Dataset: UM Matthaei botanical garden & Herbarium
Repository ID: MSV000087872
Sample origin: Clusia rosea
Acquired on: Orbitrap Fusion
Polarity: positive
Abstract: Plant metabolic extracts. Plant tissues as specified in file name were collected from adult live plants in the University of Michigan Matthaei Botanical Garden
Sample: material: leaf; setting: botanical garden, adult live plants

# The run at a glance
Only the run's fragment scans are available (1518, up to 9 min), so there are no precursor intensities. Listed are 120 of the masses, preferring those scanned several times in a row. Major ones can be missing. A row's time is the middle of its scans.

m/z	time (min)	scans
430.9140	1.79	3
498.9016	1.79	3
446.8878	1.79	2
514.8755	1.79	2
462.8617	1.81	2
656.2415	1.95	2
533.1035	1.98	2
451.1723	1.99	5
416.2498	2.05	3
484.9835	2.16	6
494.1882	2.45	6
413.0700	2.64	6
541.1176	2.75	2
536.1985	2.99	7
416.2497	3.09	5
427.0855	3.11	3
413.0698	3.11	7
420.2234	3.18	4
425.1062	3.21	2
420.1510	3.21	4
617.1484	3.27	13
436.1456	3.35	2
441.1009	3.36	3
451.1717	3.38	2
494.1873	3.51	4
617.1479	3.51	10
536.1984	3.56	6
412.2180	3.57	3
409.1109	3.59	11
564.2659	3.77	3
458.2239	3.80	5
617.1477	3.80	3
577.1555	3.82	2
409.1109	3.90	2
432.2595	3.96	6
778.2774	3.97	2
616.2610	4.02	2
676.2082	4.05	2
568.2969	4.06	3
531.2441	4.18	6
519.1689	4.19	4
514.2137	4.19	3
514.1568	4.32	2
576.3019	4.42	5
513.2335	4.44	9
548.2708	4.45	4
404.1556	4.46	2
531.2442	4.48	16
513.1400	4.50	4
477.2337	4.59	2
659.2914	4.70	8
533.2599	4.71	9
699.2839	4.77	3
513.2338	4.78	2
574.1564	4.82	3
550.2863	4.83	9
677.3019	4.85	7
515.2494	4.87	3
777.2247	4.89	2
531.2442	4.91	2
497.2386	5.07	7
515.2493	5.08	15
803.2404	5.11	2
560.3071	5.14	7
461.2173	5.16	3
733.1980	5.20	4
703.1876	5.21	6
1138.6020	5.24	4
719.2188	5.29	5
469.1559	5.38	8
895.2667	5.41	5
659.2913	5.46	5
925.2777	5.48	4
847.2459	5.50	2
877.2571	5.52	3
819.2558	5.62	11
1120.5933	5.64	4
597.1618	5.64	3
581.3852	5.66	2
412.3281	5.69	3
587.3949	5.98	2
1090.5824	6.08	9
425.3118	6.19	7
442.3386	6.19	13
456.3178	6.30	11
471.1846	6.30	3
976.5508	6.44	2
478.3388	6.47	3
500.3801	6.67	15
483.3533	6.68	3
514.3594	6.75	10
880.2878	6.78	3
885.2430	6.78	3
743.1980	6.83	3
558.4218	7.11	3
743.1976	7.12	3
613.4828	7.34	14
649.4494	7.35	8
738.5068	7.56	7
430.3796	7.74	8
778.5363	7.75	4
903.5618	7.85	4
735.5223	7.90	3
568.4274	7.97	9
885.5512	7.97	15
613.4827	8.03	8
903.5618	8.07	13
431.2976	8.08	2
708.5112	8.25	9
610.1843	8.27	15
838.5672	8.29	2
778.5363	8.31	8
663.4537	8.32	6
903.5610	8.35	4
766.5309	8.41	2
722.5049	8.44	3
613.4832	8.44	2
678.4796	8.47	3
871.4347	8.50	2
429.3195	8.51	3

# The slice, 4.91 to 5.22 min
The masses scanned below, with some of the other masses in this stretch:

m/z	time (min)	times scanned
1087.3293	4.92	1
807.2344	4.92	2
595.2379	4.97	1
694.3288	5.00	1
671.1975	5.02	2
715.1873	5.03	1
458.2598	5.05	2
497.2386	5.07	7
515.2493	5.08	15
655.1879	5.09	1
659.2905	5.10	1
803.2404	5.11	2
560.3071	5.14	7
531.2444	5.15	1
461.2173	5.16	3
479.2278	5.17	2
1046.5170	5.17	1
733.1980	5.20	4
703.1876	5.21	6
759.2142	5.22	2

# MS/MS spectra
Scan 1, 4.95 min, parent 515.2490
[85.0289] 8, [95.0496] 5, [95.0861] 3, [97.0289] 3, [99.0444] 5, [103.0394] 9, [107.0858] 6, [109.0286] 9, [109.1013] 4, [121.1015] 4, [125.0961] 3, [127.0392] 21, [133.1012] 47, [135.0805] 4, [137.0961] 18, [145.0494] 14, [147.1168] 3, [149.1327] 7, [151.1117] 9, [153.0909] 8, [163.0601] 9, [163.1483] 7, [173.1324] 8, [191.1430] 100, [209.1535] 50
The ion is C25H39O11+. (p = 1.00).
Peaks: 85.0289 = C4H5O2+; 95.0496 = C6H7O+; 99.0444 = C5H7O2+; 103.0394 = C4H7O3+; 107.0858 = C8H11+; 109.0286 = C6H5O2+; 109.1013 = C8H13+; 121.1015 = C9H13+; 133.1012 = C10H13+; 135.0805 = C9H11O+; 137.0961 = C9H13O+; 145.0494 = C6H9O4+; 149.1327 = C11H17+; 151.1117 = C10H15O+; 153.0909 = C9H13O2+; 163.0601 = C6H11O5+; 163.1483 = C12H19+; 173.1324 = C13H17+; 191.1430 = C13H19O+; 209.1535 = C13H21O2+

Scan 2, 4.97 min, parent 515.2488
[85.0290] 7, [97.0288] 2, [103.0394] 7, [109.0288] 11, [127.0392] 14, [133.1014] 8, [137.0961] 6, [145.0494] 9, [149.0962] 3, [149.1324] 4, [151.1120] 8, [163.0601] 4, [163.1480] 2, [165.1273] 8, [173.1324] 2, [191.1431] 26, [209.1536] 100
The ion is C25H39O11+. (p = 1.00).
Peaks: 85.0290 = C4H5O2+; 103.0394 = C4H7O3+; 109.0288 = C6H5O2+; 133.1014 = C10H13+; 137.0961 = C9H13O+; 145.0494 = C6H9O4+; 151.1120 = C10H15O+; 165.1273 = C11H17O+; 191.1431 = C13H19O+; 209.1536 = C13H21O2+

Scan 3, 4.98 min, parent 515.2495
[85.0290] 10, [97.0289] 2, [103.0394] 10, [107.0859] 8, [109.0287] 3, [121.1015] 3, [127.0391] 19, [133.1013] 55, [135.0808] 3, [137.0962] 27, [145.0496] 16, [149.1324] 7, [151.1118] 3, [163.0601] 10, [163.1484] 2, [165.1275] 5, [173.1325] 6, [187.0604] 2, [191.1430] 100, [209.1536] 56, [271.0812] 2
The ion is C25H39O11+. (p = 1.00).
Peaks: 85.0290 = C4H5O2+; 103.0394 = C4H7O3+; 107.0859 = C8H11+; 133.1013 = C10H13+; 137.0962 = C9H13O+; 145.0496 = C6H9O4+; 149.1324 = C11H17+; 163.0601 = C6H11O5+; 165.1275 = C11H17O+; 173.1325 = C13H17+; 191.1430 = C13H19O+; 209.1536 = C13H21O2+

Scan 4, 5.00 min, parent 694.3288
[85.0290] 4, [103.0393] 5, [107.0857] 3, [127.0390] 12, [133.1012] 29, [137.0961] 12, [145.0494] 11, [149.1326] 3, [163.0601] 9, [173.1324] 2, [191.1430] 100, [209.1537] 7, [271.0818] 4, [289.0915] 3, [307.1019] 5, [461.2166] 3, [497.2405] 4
C31H52NO16+; most likely C31H48O16 as [M+NH4]+. No structure assigned. (p = 0.83). Class: Fatty Acyls.
Peaks: 103.0393 = C4H7O3+; 133.1012 = C10H13+; 137.0961 = C9H13O+; 145.0494 = C6H9O4+; 163.0601 = C6H11O5+; 191.1430 = C13H19O+; 209.1537 = C13H21O2+; 271.0818 = C12H15O7+; 307.1019 = C12H19O9+

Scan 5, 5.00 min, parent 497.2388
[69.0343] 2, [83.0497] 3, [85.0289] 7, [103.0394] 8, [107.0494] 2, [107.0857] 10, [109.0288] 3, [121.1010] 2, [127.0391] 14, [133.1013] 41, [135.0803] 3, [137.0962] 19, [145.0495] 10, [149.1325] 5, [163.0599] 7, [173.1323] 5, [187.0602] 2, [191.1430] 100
The ion is C25H37O10+. (p = 1.00). Class: Fatty Acyls.
Peaks: 85.0289 = C4H5O2+; 103.0394 = C4H7O3+; 107.0857 = C8H11+; 133.1013 = C10H13+; 137.0962 = C9H13O+; 145.0495 = C6H9O4+; 149.1325 = C11H17+; 163.0599 = C6H11O5+; 173.1323 = C13H17+; 191.1430 = C13H19O+

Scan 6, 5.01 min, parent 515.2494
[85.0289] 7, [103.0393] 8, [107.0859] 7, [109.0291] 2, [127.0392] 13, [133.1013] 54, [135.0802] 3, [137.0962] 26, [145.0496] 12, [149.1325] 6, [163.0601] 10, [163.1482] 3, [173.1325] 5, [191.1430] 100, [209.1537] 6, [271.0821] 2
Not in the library, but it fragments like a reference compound (CC1=C(C=CC(C)OC2OC(CO)C(O)C(O)C2OC2OCC(O)(CO)C2O)C(C)(C)CC(=O)C1) offset by +12.0000 = +C. Ion C25H39O11+, neutral C25H38O11. The formula is firmer than the structure.
Peaks: 85.0289 = C4H5O2+; 107.0859 = C8H11+; 109.0291 = C6H5O2+; 133.1013 = C10H13+; 135.0802 = C9H11O+; 137.0962 = C9H13O+; 145.0496 = C6H9O4+; 149.1325 = C11H17+; 163.1482 = C12H19+; 173.1325 = C13H17+; 191.1430 = C13H19O+; 209.1537 = C13H21O2+

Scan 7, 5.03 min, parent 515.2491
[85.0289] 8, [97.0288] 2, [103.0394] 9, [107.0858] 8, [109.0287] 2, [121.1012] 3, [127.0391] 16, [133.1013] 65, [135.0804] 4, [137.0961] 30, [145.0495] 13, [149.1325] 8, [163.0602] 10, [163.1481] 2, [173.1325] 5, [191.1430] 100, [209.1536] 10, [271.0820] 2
Level 3: related to the [M+H]+ ion of a known compound, CC1=C(C=CC(C)OC2OC(CO)C(O)C(O)C2OC2OCC(O)(CO)C2O)C(C)(C)CC(=O)C1, with +C (+12.0000 Da). That gives C25H38O11 ([M+H]+). The scaffold is a hypothesis.
Peaks: 85.0289 = C4H5O2+; 97.0288 = C5H5O2+; 107.0858 = C8H11+; 109.0287 = C6H5O2+; 121.1012 = C9H13+; 133.1013 = C10H13+; 135.0804 = C9H11O+; 137.0961 = C9H13O+; 145.0495 = C6H9O4+; 149.1325 = C11H17+; 163.1481 = C12H19+; 173.1325 = C13H17+; 191.1430 = C13H19O+; 209.1536 = C13H21O2+

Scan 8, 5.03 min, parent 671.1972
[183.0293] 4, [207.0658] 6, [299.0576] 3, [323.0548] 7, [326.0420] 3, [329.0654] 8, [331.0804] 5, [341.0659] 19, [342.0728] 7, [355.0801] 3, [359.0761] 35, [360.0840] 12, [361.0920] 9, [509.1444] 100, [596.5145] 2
Best ion formula, uncertain: C33H35O15+. A better scan would help confirm this. (p = 0.84).
Peaks: 183.0293 = C8H7O5+; 207.0658 = C11H11O4+; 323.0548 = C18H11O6+; 329.0654 = C17H13O7+; 331.0804 = C17H15O7+; 341.0659 = C18H13O7+; 359.0761 = C18H15O8+; 360.0840 = C18H16O8+•; 361.0920 = C18H17O8+; 509.1444 = C27H25O10+

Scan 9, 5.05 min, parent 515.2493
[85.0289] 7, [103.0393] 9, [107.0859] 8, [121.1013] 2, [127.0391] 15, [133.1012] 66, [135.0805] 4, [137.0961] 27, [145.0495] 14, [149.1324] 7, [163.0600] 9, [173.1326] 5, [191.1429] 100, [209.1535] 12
The ion is C25H39O11+. (p = 1.00). Class: Saccharolipids.
Peaks: 85.0289 = C4H5O2+; 103.0393 = C4H7O3+; 107.0859 = C8H11+; 133.1012 = C10H13+; 137.0961 = C9H13O+; 145.0495 = C6H9O4+; 149.1324 = C11H17+; 163.0600 = C6H11O5+; 173.1326 = C13H17+; 191.1429 = C13H19O+; 209.1535 = C13H21O2+

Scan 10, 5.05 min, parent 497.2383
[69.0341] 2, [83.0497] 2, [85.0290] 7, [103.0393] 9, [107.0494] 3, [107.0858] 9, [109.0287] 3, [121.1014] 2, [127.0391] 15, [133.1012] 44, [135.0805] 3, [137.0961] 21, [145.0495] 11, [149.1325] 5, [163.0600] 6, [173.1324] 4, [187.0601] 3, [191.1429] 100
Comes out with scan 7, and the two masses fit one molecule, C25H38O11, as [M+H]+ there and [M+H-H2O]+ here. So this ion is probably C25H37O10+.
Peaks: 85.0290 = C4H5O2+; 103.0393 = C4H7O3+; 107.0858 = C8H11+; 133.1012 = C10H13+; 137.0961 = C9H13O+; 145.0495 = C6H9O4+; 149.1325 = C11H17+; 163.0600 = C6H11O5+; 173.1324 = C13H17+; 191.1429 = C13H19O+

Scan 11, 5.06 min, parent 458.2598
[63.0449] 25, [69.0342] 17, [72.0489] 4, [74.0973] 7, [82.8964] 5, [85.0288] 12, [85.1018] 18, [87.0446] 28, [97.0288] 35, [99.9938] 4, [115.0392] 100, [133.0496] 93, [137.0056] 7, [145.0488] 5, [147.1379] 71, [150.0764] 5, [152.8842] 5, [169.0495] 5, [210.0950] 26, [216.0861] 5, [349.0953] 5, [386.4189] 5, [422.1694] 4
C19H40NO11+; most likely C19H36O11 as [M+NH4]+. No structure assigned. (p = 0.96).
Peaks: 63.0449 = C2H7O2+; 69.0342 = C4H5O+; 85.0288 = C4H5O2+; 85.1018 = C6H13+; 87.0446 = C4H7O2+; 97.0288 = C5H5O2+; 115.0392 = C5H7O3+; 133.0496 = C5H9O4+; 145.0488 = C6H9O4+; 147.1379 = C8H19O2+; 150.0764 = C5H12NO4+; 169.0495 = C8H9O4+; 216.0861 = C9H14NO5+

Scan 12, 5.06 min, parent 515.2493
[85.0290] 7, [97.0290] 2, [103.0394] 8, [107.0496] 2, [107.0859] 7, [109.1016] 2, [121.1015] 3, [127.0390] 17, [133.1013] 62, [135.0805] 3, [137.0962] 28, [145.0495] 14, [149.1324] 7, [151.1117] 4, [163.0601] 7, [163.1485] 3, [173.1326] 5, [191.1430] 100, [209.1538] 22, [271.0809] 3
The ion is C25H39O11+. (p = 1.00). Class: Saccharolipids.
Peaks: 85.0290 = C4H5O2+; 103.0394 = C4H7O3+; 107.0859 = C8H11+; 133.1013 = C10H13+; 137.0962 = C9H13O+; 145.0495 = C6H9O4+; 149.1324 = C11H17+; 163.0601 = C6H11O5+; 173.1326 = C13H17+; 191.1430 = C13H19O+; 209.1538 = C13H21O2+

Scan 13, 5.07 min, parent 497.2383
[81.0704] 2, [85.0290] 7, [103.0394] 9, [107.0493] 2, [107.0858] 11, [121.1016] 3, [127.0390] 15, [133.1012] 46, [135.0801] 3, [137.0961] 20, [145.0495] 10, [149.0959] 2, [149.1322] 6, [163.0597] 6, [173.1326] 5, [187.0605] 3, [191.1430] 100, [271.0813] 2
Appears at about the same time as scan 7, and the two masses fit one molecule, C25H38O11, as [M+H]+ there and [M+H-H2O]+ here. That would make the ion C25H37O10+.
Peaks: 85.0290 = C4H5O2+; 103.0394 = C4H7O3+; 107.0858 = C8H11+; 133.1012 = C10H13+; 137.0961 = C9H13O+; 145.0495 = C6H9O4+; 149.1322 = C11H17+; 163.0597 = C6H11O5+; 173.1326 = C13H17+; 191.1430 = C13H19O+

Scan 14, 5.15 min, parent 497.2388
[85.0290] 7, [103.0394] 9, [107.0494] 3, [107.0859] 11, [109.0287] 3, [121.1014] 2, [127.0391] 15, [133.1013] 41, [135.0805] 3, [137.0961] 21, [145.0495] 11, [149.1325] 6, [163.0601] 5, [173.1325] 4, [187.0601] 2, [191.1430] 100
Comes out with scan 7, and the two masses fit one molecule, C25H38O11, as [M+H]+ there and [M+H-H2O]+ here. That would make the ion C25H37O10+.
Peaks: 85.0290 = C4H5O2+; 103.0394 = C4H7O3+; 107.0859 = C8H11+; 133.1013 = C10H13+; 137.0961 = C9H13O+; 145.0495 = C6H9O4+; 149.1325 = C11H17+; 163.0601 = C6H11O5+; 173.1325 = C13H17+; 191.1430 = C13H19O+

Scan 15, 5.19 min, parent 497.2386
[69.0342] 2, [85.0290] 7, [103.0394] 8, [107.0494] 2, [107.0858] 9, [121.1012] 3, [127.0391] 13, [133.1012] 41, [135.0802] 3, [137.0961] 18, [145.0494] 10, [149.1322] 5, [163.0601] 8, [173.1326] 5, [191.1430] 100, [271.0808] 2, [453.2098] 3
Comes out with scan 7, and the two masses fit one molecule, C25H38O11, as [M+H]+ there and [M+H-H2O]+ here. That would make the ion C25H37O10+.
Peaks: 85.0290 = C4H5O2+; 103.0394 = C4H7O3+; 107.0858 = C8H11+; 133.1012 = C10H13+; 137.0961 = C9H13O+; 145.0494 = C6H9O4+; 149.1322 = C11H17+; 163.0601 = C6H11O5+; 173.1326 = C13H17+; 191.1430 = C13H19O+

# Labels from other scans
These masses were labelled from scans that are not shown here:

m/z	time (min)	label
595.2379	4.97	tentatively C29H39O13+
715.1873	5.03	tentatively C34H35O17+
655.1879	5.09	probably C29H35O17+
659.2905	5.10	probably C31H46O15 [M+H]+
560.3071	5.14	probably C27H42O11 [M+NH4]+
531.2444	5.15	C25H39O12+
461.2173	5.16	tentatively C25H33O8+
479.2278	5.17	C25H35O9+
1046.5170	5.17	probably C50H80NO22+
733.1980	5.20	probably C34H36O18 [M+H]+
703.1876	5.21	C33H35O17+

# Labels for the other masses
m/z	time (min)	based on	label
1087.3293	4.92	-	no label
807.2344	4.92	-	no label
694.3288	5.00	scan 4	probably C31H48O16 [M+NH4]+
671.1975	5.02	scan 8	tentatively C33H35O15+
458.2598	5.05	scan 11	probably C19H36O11 [M+NH4]+
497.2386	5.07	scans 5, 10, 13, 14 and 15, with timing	probably [M+H-H2O]+ of the molecule that gives 515.2493 (C25H38O11)
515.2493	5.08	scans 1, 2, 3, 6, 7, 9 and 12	probably C25H38O11 [M+H]+
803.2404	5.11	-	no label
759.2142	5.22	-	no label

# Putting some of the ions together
- At 5.08 min, 2 masses probably come from one molecule, C25H38O11: 515.2493 [M+H]+ and 497.2386 [M+H-H2O]+.